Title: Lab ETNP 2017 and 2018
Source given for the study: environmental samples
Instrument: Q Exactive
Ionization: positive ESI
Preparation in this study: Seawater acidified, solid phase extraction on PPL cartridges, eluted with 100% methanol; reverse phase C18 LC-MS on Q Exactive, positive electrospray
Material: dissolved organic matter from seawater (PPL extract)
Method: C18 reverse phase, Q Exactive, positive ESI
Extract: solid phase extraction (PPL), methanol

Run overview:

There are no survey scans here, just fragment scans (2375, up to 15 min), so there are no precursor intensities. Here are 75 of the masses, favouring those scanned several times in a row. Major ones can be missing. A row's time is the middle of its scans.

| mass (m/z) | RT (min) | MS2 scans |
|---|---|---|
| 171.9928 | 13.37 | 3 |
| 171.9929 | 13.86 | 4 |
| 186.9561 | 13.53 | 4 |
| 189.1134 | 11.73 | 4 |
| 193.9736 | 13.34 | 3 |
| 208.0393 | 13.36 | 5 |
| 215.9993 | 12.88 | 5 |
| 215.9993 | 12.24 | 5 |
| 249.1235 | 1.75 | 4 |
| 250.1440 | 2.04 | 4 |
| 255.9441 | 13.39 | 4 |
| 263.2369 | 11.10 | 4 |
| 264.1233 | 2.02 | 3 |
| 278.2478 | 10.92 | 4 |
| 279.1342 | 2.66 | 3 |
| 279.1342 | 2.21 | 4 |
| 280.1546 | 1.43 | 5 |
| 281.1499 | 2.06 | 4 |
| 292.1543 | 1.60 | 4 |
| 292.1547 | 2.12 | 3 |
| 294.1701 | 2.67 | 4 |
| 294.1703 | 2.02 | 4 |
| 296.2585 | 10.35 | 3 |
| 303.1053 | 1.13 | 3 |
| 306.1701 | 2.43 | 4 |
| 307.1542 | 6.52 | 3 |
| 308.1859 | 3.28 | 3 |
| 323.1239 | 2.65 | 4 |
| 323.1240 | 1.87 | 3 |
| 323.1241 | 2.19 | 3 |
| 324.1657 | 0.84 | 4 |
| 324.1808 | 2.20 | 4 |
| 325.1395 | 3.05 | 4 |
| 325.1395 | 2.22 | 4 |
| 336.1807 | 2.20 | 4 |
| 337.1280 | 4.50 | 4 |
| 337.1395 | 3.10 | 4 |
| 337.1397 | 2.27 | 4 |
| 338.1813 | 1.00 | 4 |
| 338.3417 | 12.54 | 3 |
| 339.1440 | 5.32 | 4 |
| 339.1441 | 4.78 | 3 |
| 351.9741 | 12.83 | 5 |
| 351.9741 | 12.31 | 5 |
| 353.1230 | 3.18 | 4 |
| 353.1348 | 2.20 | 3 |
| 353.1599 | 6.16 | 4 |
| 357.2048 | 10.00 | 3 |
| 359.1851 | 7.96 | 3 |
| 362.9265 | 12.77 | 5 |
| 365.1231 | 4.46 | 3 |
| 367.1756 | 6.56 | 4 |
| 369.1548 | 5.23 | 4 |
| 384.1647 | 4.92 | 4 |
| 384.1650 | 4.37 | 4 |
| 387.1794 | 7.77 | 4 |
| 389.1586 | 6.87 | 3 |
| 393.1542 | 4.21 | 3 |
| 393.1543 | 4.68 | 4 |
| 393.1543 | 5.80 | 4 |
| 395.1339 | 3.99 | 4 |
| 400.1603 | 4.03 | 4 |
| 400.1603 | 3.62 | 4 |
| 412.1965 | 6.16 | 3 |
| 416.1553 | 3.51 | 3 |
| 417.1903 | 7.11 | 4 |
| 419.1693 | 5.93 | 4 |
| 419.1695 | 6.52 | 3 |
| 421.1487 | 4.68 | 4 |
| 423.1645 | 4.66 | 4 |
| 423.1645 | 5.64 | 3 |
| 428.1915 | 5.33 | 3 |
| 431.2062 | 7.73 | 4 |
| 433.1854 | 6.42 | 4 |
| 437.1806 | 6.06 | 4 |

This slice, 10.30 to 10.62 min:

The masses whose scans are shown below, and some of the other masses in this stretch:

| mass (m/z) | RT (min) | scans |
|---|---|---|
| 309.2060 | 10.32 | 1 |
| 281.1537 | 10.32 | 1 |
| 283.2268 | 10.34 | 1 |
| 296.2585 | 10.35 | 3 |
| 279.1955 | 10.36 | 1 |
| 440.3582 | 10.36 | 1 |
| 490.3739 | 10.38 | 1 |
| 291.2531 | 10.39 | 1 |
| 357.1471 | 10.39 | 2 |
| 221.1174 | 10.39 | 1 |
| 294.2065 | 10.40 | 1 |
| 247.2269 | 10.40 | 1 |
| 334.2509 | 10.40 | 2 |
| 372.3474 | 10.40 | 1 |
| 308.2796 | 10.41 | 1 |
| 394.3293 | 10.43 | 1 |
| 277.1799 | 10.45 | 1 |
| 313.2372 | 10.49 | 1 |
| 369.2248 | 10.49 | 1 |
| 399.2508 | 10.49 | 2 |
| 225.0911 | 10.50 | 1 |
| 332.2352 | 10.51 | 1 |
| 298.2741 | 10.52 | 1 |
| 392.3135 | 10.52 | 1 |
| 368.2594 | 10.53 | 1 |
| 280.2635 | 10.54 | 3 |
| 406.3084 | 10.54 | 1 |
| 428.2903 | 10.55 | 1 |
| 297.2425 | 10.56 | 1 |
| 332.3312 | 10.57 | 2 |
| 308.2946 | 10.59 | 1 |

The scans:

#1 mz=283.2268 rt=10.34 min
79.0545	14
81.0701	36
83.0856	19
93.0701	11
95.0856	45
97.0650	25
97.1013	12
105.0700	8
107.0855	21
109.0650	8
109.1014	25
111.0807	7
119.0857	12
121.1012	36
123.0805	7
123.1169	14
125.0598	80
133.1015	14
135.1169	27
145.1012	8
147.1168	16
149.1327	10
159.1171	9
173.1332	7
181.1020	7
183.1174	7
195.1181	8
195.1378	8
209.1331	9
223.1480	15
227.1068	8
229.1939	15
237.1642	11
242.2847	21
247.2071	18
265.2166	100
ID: Composition C17H31O3+; not identified further.

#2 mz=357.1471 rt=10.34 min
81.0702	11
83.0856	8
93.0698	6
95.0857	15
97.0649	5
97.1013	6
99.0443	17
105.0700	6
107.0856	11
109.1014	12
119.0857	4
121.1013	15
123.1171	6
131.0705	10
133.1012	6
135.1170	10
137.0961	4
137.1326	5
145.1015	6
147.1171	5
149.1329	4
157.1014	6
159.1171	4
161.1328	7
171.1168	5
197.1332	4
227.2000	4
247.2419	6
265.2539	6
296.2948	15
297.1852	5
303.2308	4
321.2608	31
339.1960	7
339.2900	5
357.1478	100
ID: By mass alone: 121.1013 C9H13+, 109.1014 C8H13+, 99.0443 C5H7O2+, 95.0857 C7H11+, 81.0702 C6H9+.

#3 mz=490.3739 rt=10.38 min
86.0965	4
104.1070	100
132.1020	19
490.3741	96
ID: Likely LDGCC 16:0, CCCCCCCCCCCCCCCC(=O)OCC(O)COC(OCC[N+](C)(C)C)C(=O)[O-] or a close isomer (C26H51NO7, [M+H]+).

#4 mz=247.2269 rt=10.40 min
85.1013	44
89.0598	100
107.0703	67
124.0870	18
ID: [M+H]+ of C14H30O3; a weak lead is 2-(2-decoxyethoxy)ethanol, CCCCCCCCCCOCCOCCO or something close to it. Class: Organooxygen compounds.

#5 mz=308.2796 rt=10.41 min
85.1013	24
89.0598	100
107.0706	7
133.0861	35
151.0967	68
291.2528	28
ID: [M+NH4]+ of C16H34O4; a weak lead is 2-[2-(2-decoxyethoxy)ethoxy]ethanol, CCCCCCCCCCOCCOCCOCCO or something close to it. Class: Organooxygen compounds.

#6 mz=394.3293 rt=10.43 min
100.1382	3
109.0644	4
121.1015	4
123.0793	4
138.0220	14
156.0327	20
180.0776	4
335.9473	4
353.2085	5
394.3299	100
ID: Composition C22H45NNaO3+; not identified further. Another ion of the same compound would help confirm this.

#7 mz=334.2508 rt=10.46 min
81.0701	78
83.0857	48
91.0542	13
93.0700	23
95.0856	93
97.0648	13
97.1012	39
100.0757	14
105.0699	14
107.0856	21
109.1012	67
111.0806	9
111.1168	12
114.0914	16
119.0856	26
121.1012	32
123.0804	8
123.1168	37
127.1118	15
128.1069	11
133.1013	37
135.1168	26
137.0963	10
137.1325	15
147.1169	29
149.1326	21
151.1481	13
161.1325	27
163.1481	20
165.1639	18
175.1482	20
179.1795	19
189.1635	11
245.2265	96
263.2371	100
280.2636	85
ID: Candidate ion formulas, none certain: C17H37NO3P+, score 0.14. By mass alone: 109.1012 C8H13+, 97.1012 C7H13+, 95.0856 C7H11+, 83.0857 C6H11+, 81.0701 C6H9+.

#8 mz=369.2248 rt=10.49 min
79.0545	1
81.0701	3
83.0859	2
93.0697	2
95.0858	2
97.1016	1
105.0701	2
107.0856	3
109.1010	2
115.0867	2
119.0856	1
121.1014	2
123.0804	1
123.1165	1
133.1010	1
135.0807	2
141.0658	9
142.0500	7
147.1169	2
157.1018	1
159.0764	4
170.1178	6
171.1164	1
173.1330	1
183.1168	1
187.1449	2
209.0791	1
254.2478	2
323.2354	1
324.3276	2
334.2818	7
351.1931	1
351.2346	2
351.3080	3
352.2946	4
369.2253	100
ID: Tentative composition C18H34NaO6+. Another ion of the same compound would help confirm this.

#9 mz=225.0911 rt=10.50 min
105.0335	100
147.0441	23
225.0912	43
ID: Likely Dibenzoylmethane, O=C(CC(=O)c1ccccc1)c1ccccc1 (C15H12O2, [M+H]+).
Structure candidates for C15H12O2 [M+H]+, most likely first:
Dibenzoylmethane, O=C(CC(=O)c1ccccc1)c1ccccc1 (0.77)
none of these (0.23)

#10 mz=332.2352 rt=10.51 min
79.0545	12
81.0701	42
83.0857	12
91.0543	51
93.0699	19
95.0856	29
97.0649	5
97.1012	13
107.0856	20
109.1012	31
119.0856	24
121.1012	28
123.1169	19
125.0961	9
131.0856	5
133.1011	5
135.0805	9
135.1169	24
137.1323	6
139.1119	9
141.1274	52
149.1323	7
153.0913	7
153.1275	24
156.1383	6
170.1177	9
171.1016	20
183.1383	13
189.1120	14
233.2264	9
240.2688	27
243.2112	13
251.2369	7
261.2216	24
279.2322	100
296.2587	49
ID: Neutral losses: HCl to 296.2587. By mass alone: 141.1274 C9H17O+, 109.1012 C8H13+, 95.0856 C7H11+, 91.0543 C7H7+, 81.0701 C6H9+. Commonly read as 91.0543 (benzyl or tropylium), though other structures fit.

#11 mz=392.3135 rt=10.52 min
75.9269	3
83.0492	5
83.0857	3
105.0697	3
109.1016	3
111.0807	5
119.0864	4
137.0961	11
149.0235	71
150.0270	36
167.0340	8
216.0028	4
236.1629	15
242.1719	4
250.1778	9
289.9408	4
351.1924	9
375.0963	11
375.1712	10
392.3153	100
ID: Composition C22H43NNaO3+; not identified further. Another ion of the same compound would help confirm this.

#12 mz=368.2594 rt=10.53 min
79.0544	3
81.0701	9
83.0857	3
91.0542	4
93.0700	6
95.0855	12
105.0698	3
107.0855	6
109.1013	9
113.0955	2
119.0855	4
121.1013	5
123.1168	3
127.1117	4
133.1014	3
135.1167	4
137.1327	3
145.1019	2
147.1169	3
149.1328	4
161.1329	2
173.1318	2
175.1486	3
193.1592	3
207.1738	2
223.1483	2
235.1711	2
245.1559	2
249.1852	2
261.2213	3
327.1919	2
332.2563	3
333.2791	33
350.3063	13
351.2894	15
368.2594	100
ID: By mass alone: 109.1013 C8H13+, 107.0855 C8H11+, 95.0855 C7H11+, 93.0700 C7H9+, 81.0701 C6H9+.

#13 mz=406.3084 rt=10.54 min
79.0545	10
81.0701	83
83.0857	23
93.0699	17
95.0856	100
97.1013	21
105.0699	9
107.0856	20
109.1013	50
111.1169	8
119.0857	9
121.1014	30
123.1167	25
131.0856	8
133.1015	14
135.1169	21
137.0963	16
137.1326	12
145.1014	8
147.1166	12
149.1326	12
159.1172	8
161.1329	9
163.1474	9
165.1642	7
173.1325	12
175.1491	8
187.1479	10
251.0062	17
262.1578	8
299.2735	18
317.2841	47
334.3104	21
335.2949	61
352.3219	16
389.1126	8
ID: Candidate ion formulas, none certain: C21H45NO4P+, score 0.35. By mass alone: 123.1167 C9H15+, 121.1014 C9H13+, 109.1013 C8H13+, 95.0856 C7H11+, 81.0701 C6H9+.

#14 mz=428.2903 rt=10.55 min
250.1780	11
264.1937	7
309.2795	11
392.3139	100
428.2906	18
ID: Tentative composition C22H44ClNNaO3+.
Structure candidates for C22H44ClNO3 [M+Na]+, most likely first:
CCCCCCCCC(O)C(Cl)CCCCCCCCCC(=O)NCCO (in silico) (0.08)
2-(2-chloroethylamino)ethyl 12-hydroxyoctadecanoate, CCCCCCC(O)CCCCCCCCCCC(=O)OCCNCCCl (0.04)
none of these (0.88)

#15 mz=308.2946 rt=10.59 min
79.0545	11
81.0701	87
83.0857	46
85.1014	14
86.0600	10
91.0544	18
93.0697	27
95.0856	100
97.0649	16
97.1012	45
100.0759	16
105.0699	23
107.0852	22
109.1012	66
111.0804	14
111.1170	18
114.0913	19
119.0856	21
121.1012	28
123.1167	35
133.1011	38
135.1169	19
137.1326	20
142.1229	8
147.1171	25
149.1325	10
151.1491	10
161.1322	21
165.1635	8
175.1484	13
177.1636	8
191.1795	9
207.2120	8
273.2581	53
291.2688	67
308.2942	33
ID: Fragment formulas: 291.2688 C20H35O+, 95.0856 C7H11+, 81.0701 C6H9+. A weak lead: FA 20:2 amide, C20H37NO, [M+H]+.

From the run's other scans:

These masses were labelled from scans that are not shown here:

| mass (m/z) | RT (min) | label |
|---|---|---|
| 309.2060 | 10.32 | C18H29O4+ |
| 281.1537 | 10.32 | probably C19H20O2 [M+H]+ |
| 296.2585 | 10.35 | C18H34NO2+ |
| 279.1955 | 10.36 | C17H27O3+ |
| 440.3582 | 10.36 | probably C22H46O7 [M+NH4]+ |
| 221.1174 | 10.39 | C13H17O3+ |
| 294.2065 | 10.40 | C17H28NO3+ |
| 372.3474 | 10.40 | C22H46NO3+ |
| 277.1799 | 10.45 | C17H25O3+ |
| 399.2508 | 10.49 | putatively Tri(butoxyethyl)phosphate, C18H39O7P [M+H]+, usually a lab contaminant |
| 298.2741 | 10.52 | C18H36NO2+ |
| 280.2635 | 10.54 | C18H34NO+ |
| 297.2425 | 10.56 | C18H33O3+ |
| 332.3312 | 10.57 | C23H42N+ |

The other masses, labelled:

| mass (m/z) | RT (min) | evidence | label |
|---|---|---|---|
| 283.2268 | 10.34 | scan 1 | C17H31O3+ |
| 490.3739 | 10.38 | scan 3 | likely LDGCC 16:0 or an isomer, C26H51NO7 [M+H]+ |
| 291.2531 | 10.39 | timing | probably [M+H]+ of the molecule that gives 308.2796 (tentatively 2-[2-(2-decoxyethoxy)ethoxy]ethanol or an isomer), usually a lab contaminant |
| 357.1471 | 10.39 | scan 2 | unknown |
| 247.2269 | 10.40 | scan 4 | tentatively 2-(2-decoxyethoxy)ethanol or an isomer, C14H30O3 [M+H]+, usually a lab contaminant |
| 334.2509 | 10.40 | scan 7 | unknown |
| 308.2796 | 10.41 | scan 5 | tentatively 2-[2-(2-decoxyethoxy)ethoxy]ethanol or an isomer, C16H34O4 [M+NH4]+, usually a lab contaminant |
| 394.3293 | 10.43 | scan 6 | probably C22H45NNaO3+ |
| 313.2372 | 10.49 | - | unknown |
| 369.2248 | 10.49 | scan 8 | tentatively C18H34NaO6+ |
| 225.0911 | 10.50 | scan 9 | likely Dibenzoylmethane, C15H12O2 [M+H]+ |
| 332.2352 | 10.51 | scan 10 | unknown |
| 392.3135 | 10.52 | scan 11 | probably C22H43NNaO3+ |
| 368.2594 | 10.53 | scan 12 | unknown |
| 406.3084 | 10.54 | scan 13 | unknown |
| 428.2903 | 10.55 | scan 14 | tentatively C22H44ClNNaO3+ |
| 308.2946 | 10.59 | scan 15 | tentatively FA 20:2 amide, C20H37NO [M+H]+ |

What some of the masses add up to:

- At 10.41 min, 2 masses probably come from one molecule, tentatively 2-[2-(2-decoxyethoxy)ethoxy]ethanol or an isomer (C16H34O4), usually a lab contaminant: 308.2796 [M+NH4]+ and 291.2531 [M+H]+.